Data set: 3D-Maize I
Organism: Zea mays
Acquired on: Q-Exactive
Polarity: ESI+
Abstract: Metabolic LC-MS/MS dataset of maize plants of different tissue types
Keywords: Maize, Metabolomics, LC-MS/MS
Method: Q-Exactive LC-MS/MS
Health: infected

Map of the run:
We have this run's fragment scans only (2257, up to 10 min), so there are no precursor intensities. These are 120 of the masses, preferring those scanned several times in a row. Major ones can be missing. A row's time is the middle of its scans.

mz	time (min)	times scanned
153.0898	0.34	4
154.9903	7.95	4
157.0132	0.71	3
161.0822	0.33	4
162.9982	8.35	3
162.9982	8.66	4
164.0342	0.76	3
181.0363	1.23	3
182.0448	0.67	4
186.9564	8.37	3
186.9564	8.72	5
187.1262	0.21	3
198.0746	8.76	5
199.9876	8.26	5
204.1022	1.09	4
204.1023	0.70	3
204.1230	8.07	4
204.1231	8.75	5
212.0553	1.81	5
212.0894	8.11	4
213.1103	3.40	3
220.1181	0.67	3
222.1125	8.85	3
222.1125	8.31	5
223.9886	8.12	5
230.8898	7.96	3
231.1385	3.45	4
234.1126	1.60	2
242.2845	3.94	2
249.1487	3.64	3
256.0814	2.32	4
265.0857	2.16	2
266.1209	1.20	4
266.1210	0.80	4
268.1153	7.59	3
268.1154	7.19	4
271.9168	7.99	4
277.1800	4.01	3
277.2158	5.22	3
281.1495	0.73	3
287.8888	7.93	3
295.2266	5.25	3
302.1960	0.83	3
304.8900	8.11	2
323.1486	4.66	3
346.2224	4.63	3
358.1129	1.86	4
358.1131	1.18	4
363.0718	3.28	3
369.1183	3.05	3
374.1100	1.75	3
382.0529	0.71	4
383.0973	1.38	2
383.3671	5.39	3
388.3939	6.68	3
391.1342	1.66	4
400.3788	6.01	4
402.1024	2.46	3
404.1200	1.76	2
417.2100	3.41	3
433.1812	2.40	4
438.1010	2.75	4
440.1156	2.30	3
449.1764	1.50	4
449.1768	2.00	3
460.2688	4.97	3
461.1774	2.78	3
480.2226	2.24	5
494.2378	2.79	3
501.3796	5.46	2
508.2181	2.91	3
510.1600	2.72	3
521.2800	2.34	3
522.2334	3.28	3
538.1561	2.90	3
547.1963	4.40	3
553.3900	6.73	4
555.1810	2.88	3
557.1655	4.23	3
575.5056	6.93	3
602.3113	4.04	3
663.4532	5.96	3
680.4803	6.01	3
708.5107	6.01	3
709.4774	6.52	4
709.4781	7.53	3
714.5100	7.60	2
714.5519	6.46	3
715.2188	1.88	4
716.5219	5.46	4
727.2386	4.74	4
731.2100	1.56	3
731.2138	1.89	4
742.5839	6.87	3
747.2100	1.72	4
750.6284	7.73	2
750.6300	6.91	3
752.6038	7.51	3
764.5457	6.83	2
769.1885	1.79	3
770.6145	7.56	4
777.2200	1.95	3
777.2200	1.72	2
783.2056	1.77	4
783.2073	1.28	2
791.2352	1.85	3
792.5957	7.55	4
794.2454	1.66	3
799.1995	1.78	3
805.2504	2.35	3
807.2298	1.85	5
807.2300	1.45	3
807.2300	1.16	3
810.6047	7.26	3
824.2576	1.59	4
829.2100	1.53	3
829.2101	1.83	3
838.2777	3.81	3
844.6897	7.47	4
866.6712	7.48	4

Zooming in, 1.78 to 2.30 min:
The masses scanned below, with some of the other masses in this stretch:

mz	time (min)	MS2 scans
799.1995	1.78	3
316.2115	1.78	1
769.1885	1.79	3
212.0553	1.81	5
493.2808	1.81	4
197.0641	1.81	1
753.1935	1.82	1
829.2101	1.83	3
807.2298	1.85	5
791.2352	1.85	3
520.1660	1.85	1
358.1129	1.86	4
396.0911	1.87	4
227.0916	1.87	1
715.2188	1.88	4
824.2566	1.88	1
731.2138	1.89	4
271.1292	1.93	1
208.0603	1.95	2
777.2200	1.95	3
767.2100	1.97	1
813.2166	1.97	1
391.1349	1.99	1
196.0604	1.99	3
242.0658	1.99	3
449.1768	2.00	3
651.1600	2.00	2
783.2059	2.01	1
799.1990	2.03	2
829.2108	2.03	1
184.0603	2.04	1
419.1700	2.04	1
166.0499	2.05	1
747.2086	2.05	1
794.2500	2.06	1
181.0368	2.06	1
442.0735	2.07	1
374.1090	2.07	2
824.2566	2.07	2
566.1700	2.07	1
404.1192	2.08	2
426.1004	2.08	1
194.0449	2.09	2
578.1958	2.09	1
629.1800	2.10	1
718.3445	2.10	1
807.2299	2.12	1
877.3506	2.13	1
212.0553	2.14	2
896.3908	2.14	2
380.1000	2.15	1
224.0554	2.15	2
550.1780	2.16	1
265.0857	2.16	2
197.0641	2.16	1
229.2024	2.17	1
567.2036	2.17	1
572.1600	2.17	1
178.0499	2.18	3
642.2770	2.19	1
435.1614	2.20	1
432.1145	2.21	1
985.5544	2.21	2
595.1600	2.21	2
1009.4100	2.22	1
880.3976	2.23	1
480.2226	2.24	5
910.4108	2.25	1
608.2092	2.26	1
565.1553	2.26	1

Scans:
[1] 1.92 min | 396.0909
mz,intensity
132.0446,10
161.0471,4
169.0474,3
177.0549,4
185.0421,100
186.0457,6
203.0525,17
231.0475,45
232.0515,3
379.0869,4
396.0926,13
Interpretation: [M+Na]+ of C15H19NO10; probably DIMBOA + O-Hex, COc1ccc2c(c1)OC(OC1OC(CO)C(O)C(O)C1O)C(=O)N2O or a near isomer. (p = 0.85).
Peak assignments:
132.0446 C8H6NO+
177.0549 C10H9O3+
185.0421 C6H10NaO5+
203.0525 C6H12NaO6+
231.0475 C7H12NaO7+
396.0926 C15H19NNaO10+ precursor

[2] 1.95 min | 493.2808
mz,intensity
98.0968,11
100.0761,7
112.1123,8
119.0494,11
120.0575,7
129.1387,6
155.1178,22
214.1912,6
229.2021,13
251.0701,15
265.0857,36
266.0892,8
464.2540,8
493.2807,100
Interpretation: [M+H]+ of C28H36N4O4; a weak lead is O=C1C2c3cc(ccc3OC2c2ccc(O)cc2)C2CC(O)=NCCCN1CCCCNCCCN2 or something close to it. (p = 0.51). Class: 2-arylbenzofuran flavonoids.
Chance of each structure for C28H36N4O4 [M+H]+:
O=C1C2c3cc(ccc3OC2c2ccc(O)cc2)C2CC(O)=NCCCN1CCCCNCCCN2 0.35
O=C1CC2NCCCNCCCCN(CCCN1)C(=O)C=Cc1ccc(O)c(c1)Oc1ccc2cc1 0.12
O=C1CC2NCCCNCCCCN(CCCN1)C(=O)C1c3c(cccc32)OC1c1ccc(O)cc1 0.11
O=C1CC2NCCCCNCCCN(CCCN1)C(=O)C1c3cc2ccc3OC1c1ccc(O)cc1 0.06
none of these 0.36
Peak assignments:
98.0968 C6H12N+
100.0761 C5H10NO+
112.1123 C7H14N+
119.0494 C8H7O+
120.0575 C8H8O+•
129.1387 C7H17N2+
155.1178 C8H15N2O+
214.1912 C11H24N3O+
229.2021 C11H25N4O+
251.0701 C16H11O3+
265.0857 C17H13O3+
464.2540 C27H34N3O4+ loss of CH3N
493.2807 C28H37N4O4+ precursor

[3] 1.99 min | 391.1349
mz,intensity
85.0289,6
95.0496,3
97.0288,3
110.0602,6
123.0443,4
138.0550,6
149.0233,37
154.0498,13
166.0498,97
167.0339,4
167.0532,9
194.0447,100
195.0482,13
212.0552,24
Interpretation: [M+NH4]+ of C15H19NO10; probably DIMBOA + O-Hex, COc1ccc2c(c1)OC(OC1OC(CO)C(O)C(O)C1O)C(=O)N2O or a near isomer. (p = 0.90). Class: Organooxygen compounds.
Peak assignments:
85.0289 C4H5O2+
110.0602 C6H8NO+
123.0443 C7H7O2+
138.0550 C7H8NO2+
149.0233 C8H5O3+
154.0498 C7H8NO3+
166.0498 C8H8NO3+
167.0339 C8H7O4+
194.0447 C9H8NO4+
212.0552 C9H10NO5+

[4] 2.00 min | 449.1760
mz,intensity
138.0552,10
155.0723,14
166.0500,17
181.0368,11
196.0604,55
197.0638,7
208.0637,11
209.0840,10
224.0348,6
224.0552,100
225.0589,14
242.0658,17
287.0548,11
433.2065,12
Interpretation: Ion C18H29N2O11+, likely [M+NH4]+ of C18H25NO11; structure open. (p = 0.71).
Peak assignments:
138.0552 C7H8NO2+
155.0723 C11H9N+•
166.0500 C8H8NO3+
181.0368 C8H7NO4+•
196.0604 C9H10NO4+
208.0637 C13H8N2O+•
209.0840 C14H11NO+•
224.0552 C10H10NO5+
242.0658 C10H12NO6+
287.0548 C15H11O6+

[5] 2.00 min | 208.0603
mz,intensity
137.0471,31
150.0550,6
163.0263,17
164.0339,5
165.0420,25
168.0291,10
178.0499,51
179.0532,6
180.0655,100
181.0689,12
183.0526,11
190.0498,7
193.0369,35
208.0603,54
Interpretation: Composition C10H10NO4+; not identified further. May be an in-source fragment. (p = 1.00).
Peak assignments:
137.0471 C7H7NO2+•
150.0550 C8H8NO2+ loss of C2H2O2
163.0263 C8H5NO3+•
164.0339 C8H6NO3+ loss of C2H4O
165.0420 C8H7NO3+•
168.0291 C7H6NO4+ loss of C3H4
178.0499 C9H8NO3+ loss of CH2O
180.0655 C9H10NO3+ loss of CO
183.0526 C8H9NO4+•
190.0498 C10H8NO3+ loss of H2O
193.0369 C9H7NO4+•
208.0603 C10H10NO4+ precursor

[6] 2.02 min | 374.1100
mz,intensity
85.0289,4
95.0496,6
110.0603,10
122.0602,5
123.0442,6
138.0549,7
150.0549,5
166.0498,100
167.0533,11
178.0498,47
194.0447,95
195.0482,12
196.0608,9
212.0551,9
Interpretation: Elutes with scan 3, and together they fit one molecule, C15H19NO10, as [M+NH4]+ there and [M+H]+ here. Tentative: DIMBOA + O-Hex (C15H19NO10, [M+H]+), COc1ccc2c(c1)OC(OC1OC(CO)C(O)C(O)C1O)C(=O)N2O, or a close isomer. (Organic oxygen compounds / Organooxygen compounds).
Peak assignments:
85.0289 C4H5O2+
95.0496 C6H7O+
110.0603 C6H8NO+
122.0602 C7H8NO+
138.0549 C7H8NO2+
166.0498 C8H8NO3+
178.0498 C9H8NO3+
194.0447 C9H8NO4+
196.0608 C9H10NO4+
212.0551 C9H10NO5+

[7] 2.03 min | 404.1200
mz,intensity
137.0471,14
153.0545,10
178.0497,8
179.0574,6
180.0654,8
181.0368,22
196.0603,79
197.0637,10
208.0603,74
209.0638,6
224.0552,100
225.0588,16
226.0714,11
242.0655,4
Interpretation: Ion C16H22NO11+, likely [M+H]+ of C16H21NO11; structure open. (p = 0.94). Class: Organooxygen compounds.
Chance of each structure for C16H21NO11 [M+H]+:
COc1ccc2c(c1OC)OC(OC1OC(CO)C(O)C(O)C1O)C(=O)N2O 0.46
COc1cc2c(cc1OC)N(O)C(=O)C(OC1OC(CO)C(O)C(O)C1O)O2 (in silico) 0.03
none of these 0.51
Peak assignments:
137.0471 C7H7NO2+•
153.0545 C8H9O3+
178.0497 C9H8NO3+
180.0654 C9H10NO3+
181.0368 C8H7NO4+•
196.0603 C9H10NO4+
208.0603 C10H10NO4+
224.0552 C10H10NO5+
226.0714 C10H12NO5+
242.0655 C10H12NO6+

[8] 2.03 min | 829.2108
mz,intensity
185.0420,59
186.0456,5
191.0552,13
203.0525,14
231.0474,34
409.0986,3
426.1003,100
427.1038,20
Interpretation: Comes out with scan 7, and together they fit one molecule, C16H21NO11, as [M+H]+ there and [2M+Na]+ here. So this ion is probably C32H42N2NaO22+.
Peak assignments:
185.0420 C6H10NaO5+
191.0552 C7H11O6+
203.0525 C6H12NaO6+
231.0474 C7H12NaO7+
426.1003 C16H21NNaO11+

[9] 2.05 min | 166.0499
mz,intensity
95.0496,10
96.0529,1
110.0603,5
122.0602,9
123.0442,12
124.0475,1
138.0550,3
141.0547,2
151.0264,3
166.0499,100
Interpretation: Tentative: Coixol (C8H7NO3, [M+H]+), COc1ccc2[nH]c(=O)oc2c1, or a close isomer. Belongs to Organoheterocyclic compounds / Benzoxazoles.
Peak assignments:
95.0496 C6H7O+ loss of C2HNO2
110.0603 C6H8NO+ loss of C2O2
122.0602 C7H8NO+ loss of CO2
123.0442 C7H7O2+ loss of HNCO
138.0550 C7H8NO2+ loss of CO
151.0264 C7H5NO3+•
166.0499 C8H8NO3+ precursor

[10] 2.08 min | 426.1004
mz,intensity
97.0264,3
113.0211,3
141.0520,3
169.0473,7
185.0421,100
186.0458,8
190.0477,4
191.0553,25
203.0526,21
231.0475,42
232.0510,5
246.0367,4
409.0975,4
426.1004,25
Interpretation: Ion C16H21NNaO11+, likely [M+Na]+ of C16H21NO11; structure open. (p = 0.96). Class: Organooxygen compounds.
Chance of each structure for C16H21NO11 [M+Na]+:
COc1ccc2c(c1OC)OC(OC1OC(CO)C(O)C(O)C1O)C(=O)N2O 0.46
COc1ccc2c(c1)OC(O)(C1(O)C(O)OC(CO)C(O)C1O)C(=O)N2OC 0.05
COc1cc2c(cc1OC)N(O)C(=O)C(OC1OC(CO)C(O)C(O)C1O)O2 (in silico) 0.04
COc1c(CO)ccc2c1OC(OC1OC(CO)C(O)C(O)C1O)C(=O)N2O 0.04
none of these 0.41
Peak assignments:
169.0473 C6H10NaO4+
185.0421 C6H10NaO5+
191.0553 C7H11O6+
203.0526 C6H12NaO6+
231.0475 C7H12NaO7+
246.0367 C10H9NNaO5+
426.1004 C16H21NNaO11+ precursor

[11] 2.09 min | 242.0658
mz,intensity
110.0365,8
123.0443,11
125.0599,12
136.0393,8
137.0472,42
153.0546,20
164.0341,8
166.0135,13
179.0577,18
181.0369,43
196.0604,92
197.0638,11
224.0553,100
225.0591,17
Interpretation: Composition C10H12NO6+; not identified further. (p = 1.00).
Peak assignments:
123.0443 C7H7O2+
125.0599 C7H9O2+
136.0393 C7H6NO2+
137.0472 C7H7NO2+•
153.0546 C8H9O3+ loss of C2H3NO3
164.0341 C8H6NO3+ loss of C2H6O3
166.0135 C7H4NO4+ loss of C3H8O2
179.0577 C9H9NO3+•
181.0369 C8H7NO4+•
196.0604 C9H10NO4+ loss of CH2O2
224.0553 C10H10NO5+ loss of H2O

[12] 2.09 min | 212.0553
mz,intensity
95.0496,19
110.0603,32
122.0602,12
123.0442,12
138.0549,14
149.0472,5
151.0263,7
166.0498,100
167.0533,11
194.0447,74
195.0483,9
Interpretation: Composition C9H10NO5+; not identified further. (p = 1.00). Class: Benzoxazines.
Peak assignments:
95.0496 C6H7O+
110.0603 C6H8NO+
122.0602 C7H8NO+ loss of C2H2O4
123.0442 C7H7O2+ loss of C2H3NO3
138.0549 C7H8NO2+ loss of C2H2O3
166.0498 C8H8NO3+ loss of CH2O2
194.0447 C9H8NO4+ loss of H2O

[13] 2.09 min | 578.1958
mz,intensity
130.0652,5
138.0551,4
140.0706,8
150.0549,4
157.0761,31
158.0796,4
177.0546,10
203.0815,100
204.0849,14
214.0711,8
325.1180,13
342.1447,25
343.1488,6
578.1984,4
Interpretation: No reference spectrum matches. Formula candidates: C30H32N3O7S+, score 0.08. Low-mass fragments fit 157.0761 C10H9N2+, 140.0706 C7H10NO2+, 130.0652 C9H8N+.

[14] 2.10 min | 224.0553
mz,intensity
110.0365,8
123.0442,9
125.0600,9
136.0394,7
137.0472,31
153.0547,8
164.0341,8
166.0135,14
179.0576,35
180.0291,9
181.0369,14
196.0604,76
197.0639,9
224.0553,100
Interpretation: Composition C10H10NO5+; not identified further. (p = 1.00).
Peak assignments:
110.0365 C6H6O2+•
123.0442 C7H7O2+
125.0600 C7H9O2+ loss of C3HNO3
136.0394 C7H6NO2+ loss of C3H4O3
137.0472 C7H7NO2+•
153.0547 C8H9O3+ loss of C2HNO2
164.0341 C8H6NO3+ loss of C2H4O2
166.0135 C7H4NO4+ loss of C3H6O
179.0576 C9H9NO3+•
180.0291 C8H6NO4+ loss of C2H4O
181.0369 C8H7NO4+•
196.0604 C9H10NO4+ loss of CO
224.0553 C10H10NO5+ precursor

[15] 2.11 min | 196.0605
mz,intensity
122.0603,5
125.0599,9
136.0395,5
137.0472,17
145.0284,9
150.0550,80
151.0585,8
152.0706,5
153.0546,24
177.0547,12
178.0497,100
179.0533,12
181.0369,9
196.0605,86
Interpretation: Composition C9H10NO4+; not identified further. (p = 1.00).
Peak assignments:
122.0603 C7H8NO+ loss of C2H2O3
125.0599 C7H9O2+ loss of C2HNO2
136.0395 C7H6NO2+ loss of C2H4O2
137.0472 C7H7NO2+•
150.0550 C8H8NO2+ loss of CH2O2
152.0706 C8H10NO2+ loss of CO2
153.0546 C8H9O3+ loss of HNCO
178.0497 C9H8NO3+ loss of H2O
196.0605 C9H10NO4+ precursor

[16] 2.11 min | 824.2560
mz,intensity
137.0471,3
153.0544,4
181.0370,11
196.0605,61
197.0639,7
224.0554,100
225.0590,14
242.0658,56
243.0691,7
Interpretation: Appears at about the same time as scan 7, and together they fit one molecule, C16H21NO11, as [M+H]+ there and [2M+NH4]+ here. That would make the ion C32H46N3O22+.
Peak assignments:
153.0544 C8H9O3+
181.0370 C8H7NO4+•
196.0605 C9H10NO4+
224.0554 C10H10NO5+
242.0658 C10H12NO6+

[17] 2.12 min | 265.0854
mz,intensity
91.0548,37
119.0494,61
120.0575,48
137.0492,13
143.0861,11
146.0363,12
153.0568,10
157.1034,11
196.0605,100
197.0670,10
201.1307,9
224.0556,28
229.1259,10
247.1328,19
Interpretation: Ion formula probably C17H13O3+.

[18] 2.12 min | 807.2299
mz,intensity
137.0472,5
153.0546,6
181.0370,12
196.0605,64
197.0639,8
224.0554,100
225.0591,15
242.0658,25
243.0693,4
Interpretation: Appears at about the same time as scan 7, and the two masses fit one molecule, C16H21NO11, as [M+H]+ there and [2M+H]+ here. That would make the ion C32H43N2O22+.
Peak assignments:
153.0546 C8H9O3+
181.0370 C8H7NO4+•
196.0605 C9H10NO4+
224.0554 C10H10NO5+
242.0658 C10H12NO6+

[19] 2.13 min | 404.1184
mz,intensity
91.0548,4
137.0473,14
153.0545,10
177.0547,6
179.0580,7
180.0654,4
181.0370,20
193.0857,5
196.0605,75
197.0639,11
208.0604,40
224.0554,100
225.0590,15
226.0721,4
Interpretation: [M+H]+ of C16H21NO11; a weak lead is COc1ccc2c(c1OC)OC(OC1OC(CO)C(O)C(O)C1O)C(=O)N2O or something close to it. (p = 0.57). Class: Organooxygen compounds.
Peak assignments:
91.0548 C7H7+
137.0473 C7H7NO2+•
153.0545 C8H9O3+
177.0547 C10H9O3+
180.0654 C9H10NO3+
181.0370 C8H7NO4+•
193.0857 C11H13O3+
196.0605 C9H10NO4+
208.0604 C10H10NO4+
224.0554 C10H10NO5+
226.0721 C10H12NO5+

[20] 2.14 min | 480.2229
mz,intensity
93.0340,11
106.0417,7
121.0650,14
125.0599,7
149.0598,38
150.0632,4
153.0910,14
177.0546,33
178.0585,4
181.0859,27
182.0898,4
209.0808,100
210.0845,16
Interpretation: Ion C24H34NO9+, likely [M+NH4]+ of C24H30O9; structure open. (p = 0.96).
Peak assignments:
93.0340 C6H5O+
121.0650 C8H9O+
125.0599 C7H9O2+
149.0598 C9H9O2+
153.0910 C9H13O2+
177.0546 C10H9O3+
181.0859 C10H13O3+
209.0808 C11H13O4+

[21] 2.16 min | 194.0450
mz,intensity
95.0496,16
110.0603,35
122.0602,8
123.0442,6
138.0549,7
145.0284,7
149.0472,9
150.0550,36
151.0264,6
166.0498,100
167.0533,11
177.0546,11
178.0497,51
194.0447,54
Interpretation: Composition C9H8NO4+; not identified further. (p = 1.00).
Peak assignments:
95.0496 C6H7O+ loss of C3HNO3
110.0603 C6H8NO+ loss of C3O3
122.0602 C7H8NO+ loss of C2O3
123.0442 C7H7O2+ loss of C2HNO2
138.0549 C7H8NO2+ loss of C2O2
150.0550 C8H8NO2+ loss of CO2
166.0498 C8H8NO3+ loss of CO
194.0447 C9H8NO4+ precursor

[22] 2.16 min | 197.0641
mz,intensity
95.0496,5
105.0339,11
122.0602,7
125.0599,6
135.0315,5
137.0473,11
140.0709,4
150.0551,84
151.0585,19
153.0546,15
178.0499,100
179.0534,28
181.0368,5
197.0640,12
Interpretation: Ion C9H10NO4+, likely [M+H]+ of C9H9NO4; structure open. What was isolated is the M+1 isotope of that ion. (p = 0.90)

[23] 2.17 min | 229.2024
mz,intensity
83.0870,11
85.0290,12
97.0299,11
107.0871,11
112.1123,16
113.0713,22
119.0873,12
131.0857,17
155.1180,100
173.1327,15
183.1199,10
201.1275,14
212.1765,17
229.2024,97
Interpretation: Ion formula probably C11H25N4O+. (p = 0.69).
Chance of each structure for C11H24N4O [M+H]+:
N-(3-aminopropyl)-N'-(3-isocyanatopropyl)butane-1,4-diamine, NCCCNCCCCNCCCN=C=O 0.10
O=C1NCCCNCCCCNCCCN1 (in silico) 0.03
none of these 0.87
Peak assignments:
112.1123 C7H14N+
113.0713 C5H9N2O+
155.1180 C8H15N2O+ loss of C3H10N2
212.1765 C11H22N3O+ loss of NH3
229.2024 C11H25N4O+ precursor

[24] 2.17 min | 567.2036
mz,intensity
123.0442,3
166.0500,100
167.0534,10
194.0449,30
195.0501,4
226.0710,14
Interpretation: Ion C22H35N2O15+, likely [M+NH4]+ of C22H31NO15; structure open. (p = 0.99). Class: Benzoxazines.
Chance of each structure for C22H31NO15 [M+NH4]+:
COc1ccc2c(c1)OC(OC1OC(CO)C(O)C(OC3OC(CO)C(O)C(O)C3O)C1O)C(=O)N2OC (in silico) 0.07
COc1ccc2c(c1)OC(OC1OC(COC3OC(CO)C(O)C(O)C3O)C(O)C(O)C1O)C(=O)N2OC (in silico) 0.05
COc1ccc2c(c1)OC(OC1OC(CO)C(OC3OC(CO)C(O)C(O)C3O)C(O)C1O)C(=O)N2OC (in silico) 0.04
none of these 0.84
Peak assignments:
166.0500 C8H8NO3+
194.0449 C9H8NO4+
226.0710 C10H12NO5+

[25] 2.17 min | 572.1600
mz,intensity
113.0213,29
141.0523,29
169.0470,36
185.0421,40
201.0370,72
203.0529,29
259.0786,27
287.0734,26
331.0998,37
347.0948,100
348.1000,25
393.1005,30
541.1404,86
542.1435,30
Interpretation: Appears at about the same time as scan 24, and together they fit one molecule, C22H31NO15, as [M+NH4]+ there and [M+Na]+ here. The ion is then C22H31NNaO15+.
Peak assignments:
113.0213 C3H6NaO3+
141.0523 C5H10NaO3+
169.0470 C6H10NaO4+
185.0421 C6H10NaO5+
201.0370 C6H10NaO6+
203.0529 C6H12NaO6+
259.0786 C9H16NaO7+
331.0998 C12H20NaO9+
347.0948 C12H20NaO10+
393.1005 C13H22NaO12+
541.1404 C21H28NNaO14+•

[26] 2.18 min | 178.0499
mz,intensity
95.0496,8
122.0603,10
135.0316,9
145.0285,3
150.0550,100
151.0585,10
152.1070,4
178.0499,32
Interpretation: Composition C9H8NO3+; not identified further. (p = 1.00).
Peak assignments:
95.0496 C6H7O+ loss of C3HNO2
122.0603 C7H8NO+ loss of C2O2
150.0550 C8H8NO2+ loss of CO
178.0499 C9H8NO3+ precursor

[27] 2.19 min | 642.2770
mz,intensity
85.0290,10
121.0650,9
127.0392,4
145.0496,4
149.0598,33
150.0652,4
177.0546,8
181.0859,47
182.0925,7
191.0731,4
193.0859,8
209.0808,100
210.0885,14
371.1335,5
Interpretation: Ion C30H44NO14+, likely [M+NH4]+ of C30H40O14; structure open. (p = 0.99).
Peak assignments:
85.0290 C4H5O2+
121.0650 C8H9O+
149.0598 C9H9O2+
177.0546 C10H9O3+
181.0859 C10H13O3+
193.0859 C11H13O3+
209.0808 C11H13O4+
210.0885 C11H14O4+•
371.1335 C17H23O9+

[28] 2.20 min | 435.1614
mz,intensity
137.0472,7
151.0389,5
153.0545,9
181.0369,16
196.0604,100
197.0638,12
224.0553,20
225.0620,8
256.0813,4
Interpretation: Ion C17H27N2O11+, likely [M+NH4]+ of C17H23NO11; structure open. (p = 0.95).
Chance of each structure for C17H23NO11 [M+NH4]+:
HDM2BOA-glucoside, COc1ccc2c(c1OC)OC(OC1OC(CO)C(O)C(O)C1O)C(=O)N2OC 0.48
none of these 0.52
Peak assignments:
151.0389 C8H7O3+
153.0545 C8H9O3+
181.0369 C8H7NO4+•
196.0604 C9H10NO4+
224.0553 C10H10NO5+
256.0813 C11H14NO6+

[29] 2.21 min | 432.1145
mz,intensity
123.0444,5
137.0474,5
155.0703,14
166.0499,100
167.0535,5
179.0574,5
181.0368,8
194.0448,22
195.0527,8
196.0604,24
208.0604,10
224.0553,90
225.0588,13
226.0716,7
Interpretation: Ion C17H22NO12+, likely [M+H]+ of C17H21NO12; structure open. (p = 0.93). Class: Organooxygen compounds.
Peak assignments:
123.0444 C7H7O2+
155.0703 C8H11O3+
166.0499 C8H8NO3+
194.0448 C9H8NO4+
196.0604 C9H10NO4+
208.0604 C10H10NO4+
224.0553 C10H10NO5+
226.0716 C10H12NO5+

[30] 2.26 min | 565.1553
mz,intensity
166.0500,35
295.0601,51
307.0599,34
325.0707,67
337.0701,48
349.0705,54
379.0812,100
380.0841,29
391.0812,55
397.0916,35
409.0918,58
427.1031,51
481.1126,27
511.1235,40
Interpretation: [M+H]+ of Isoschaftoside (C26H28O14); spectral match. C1(O)C(c2c(O)c(C3OC(CO)C(O)C(O)C3O)c3oc(-c4ccc(O)cc4)cc(=O)c3c2O)OCC(O)C1O. (Phenylpropanoids and polyketides / Flavonoids).
Peak assignments:
295.0601 C17H11O5+
307.0599 C18H11O5+
325.0707 C18H13O6+
337.0701 C19H13O6+
397.0916 C21H17O8+
427.1031 C22H19O9+
481.1126 C25H21O10+
511.1235 C26H23O11+ loss of 3 H2O

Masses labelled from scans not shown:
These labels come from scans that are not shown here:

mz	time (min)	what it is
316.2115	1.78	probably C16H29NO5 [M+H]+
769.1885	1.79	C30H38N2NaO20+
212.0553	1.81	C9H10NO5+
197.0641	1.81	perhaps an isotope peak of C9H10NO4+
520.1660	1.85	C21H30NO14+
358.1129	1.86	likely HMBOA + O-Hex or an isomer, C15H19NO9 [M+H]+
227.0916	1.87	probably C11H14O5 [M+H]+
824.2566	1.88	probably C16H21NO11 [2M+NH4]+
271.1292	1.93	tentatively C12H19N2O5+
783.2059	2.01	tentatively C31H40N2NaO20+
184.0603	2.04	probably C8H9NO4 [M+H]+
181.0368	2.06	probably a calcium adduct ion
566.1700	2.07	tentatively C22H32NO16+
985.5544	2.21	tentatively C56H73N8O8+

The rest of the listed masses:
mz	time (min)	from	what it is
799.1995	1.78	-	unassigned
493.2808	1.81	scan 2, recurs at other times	tentatively O=C1C2c3cc(ccc3OC2c2ccc(O)cc2)C2CC(O)=NCCCN1CCCCNCCCN2 or an isomer, C28H36N4O4 [M+H]+ (perhaps background, or a peak's tail)
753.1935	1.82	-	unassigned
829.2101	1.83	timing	probably [2M+Na]+ of the molecule that gives 824.2566 (C16H21NO11)
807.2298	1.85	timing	probably [2M+H]+ of the molecule that gives 824.2566 (C16H21NO11)
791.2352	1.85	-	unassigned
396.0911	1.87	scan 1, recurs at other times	likely DIMBOA + O-Hex or an isomer, C15H19NO10 [M+Na]+ (perhaps background, or a peak's tail)
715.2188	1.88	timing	probably [2M+H]+ of the molecule that gives 358.1129 (likely HMBOA + O-Hex or an isomer)
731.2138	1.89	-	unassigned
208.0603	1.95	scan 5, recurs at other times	C10H10NO4+ (perhaps background, or a peak's tail)
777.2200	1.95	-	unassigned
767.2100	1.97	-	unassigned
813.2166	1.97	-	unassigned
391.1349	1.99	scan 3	likely DIMBOA + O-Hex or an isomer, C15H19NO10 [M+NH4]+
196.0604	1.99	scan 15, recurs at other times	C9H10NO4+ (perhaps background, or a peak's tail)
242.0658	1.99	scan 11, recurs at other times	C10H12NO6+ (perhaps background, or a peak's tail)
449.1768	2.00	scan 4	probably C18H25NO11 [M+NH4]+
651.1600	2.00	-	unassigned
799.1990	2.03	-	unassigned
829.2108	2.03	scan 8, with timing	probably [2M+Na]+ of the molecule that gives 404.1192 (C16H21NO11)
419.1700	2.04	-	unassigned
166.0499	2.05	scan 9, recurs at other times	tentatively Coixol or an isomer, C8H7NO3 [M+H]+ (perhaps background, or a peak's tail)
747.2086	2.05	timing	probably [2M+H]+ of the molecule that gives 391.1349 (likely DIMBOA + O-Hex or an isomer)
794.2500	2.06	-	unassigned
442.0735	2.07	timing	probably [M+K]+ of the molecule that gives 404.1192 (C16H21NO11)
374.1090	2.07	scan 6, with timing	probably [M+H]+ of the molecule that gives 391.1349 (likely DIMBOA + O-Hex or an isomer)
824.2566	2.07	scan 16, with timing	probably [2M+NH4]+ of the molecule that gives 404.1192 (C16H21NO11)
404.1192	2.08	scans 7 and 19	tentatively COc1ccc2c(c1OC)OC(OC1OC(CO)C(O)C(O)C1O)C(=O)N2O or an isomer, C16H21NO11 [M+H]+
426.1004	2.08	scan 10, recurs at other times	probably C16H21NO11 [M+Na]+ (perhaps background, or a peak's tail)
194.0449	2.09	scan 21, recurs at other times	C9H8NO4+ (perhaps background, or a peak's tail)
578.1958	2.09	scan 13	unassigned
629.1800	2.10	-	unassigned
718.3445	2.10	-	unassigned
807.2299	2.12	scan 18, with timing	probably [2M+H]+ of the molecule that gives 404.1192 (C16H21NO11)
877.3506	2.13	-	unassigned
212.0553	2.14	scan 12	C9H10NO5+
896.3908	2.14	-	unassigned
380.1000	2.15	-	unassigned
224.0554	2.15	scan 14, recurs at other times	C10H10NO5+ (perhaps background, or a peak's tail)
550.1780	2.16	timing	probably [M+H]+ of the molecule that gives 567.2036 (C22H31NO15)
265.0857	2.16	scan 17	tentatively C17H13O3+
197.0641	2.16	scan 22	perhaps an isotope peak of C9H10NO4+
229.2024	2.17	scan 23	tentatively C11H25N4O+
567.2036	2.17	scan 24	probably C22H31NO15 [M+NH4]+
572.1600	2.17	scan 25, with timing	probably [M+Na]+ of the molecule that gives 567.2036 (C22H31NO15)
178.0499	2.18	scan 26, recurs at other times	C9H8NO3+ (perhaps background, or a peak's tail)
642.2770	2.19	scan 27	probably C30H40O14 [M+NH4]+
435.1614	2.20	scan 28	probably C17H23NO11 [M+NH4]+
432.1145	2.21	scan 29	probably C17H21NO12 [M+H]+
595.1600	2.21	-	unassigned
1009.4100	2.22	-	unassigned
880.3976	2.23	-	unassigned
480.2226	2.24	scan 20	probably C24H30O9 [M+NH4]+
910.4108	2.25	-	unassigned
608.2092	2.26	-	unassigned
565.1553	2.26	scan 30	putatively Isoschaftoside, C26H28O14 [M+H]+

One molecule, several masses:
- At 1.86 min, 2 masses probably come from one molecule, likely HMBOA + O-Hex or an isomer (C15H19NO9): 358.1129 [M+H]+ and 715.2188 [2M+H]+.
- At 1.88 min, 3 masses probably come from one molecule, C16H21NO11: 824.2566 [2M+NH4]+, 807.2298 [2M+H]+ and 829.2101 [2M+Na]+.
- At 1.99 min, 3 masses probably come from one molecule, likely DIMBOA + O-Hex or an isomer (C15H19NO10): 391.1349 [M+NH4]+, 374.1090 [M+H]+ and 747.2086 [2M+H]+.
- At 2.08 min, 5 masses probably come from one molecule, tentatively COc1ccc2c(c1OC)OC(OC1OC(CO)C(O)C(O)C1O)C(=O)N2O or an isomer (C16H21NO11): 404.1192 [M+H]+, 442.0735 [M+K]+, 807.2299 [2M+H]+, 829.2108 [2M+Na]+ and 824.2566 [2M+NH4]+.
- At 2.17 min, 3 masses probably come from one molecule, C22H31NO15: 567.2036 [M+NH4]+, 550.1780 [M+H]+ and 572.1600 [M+Na]+.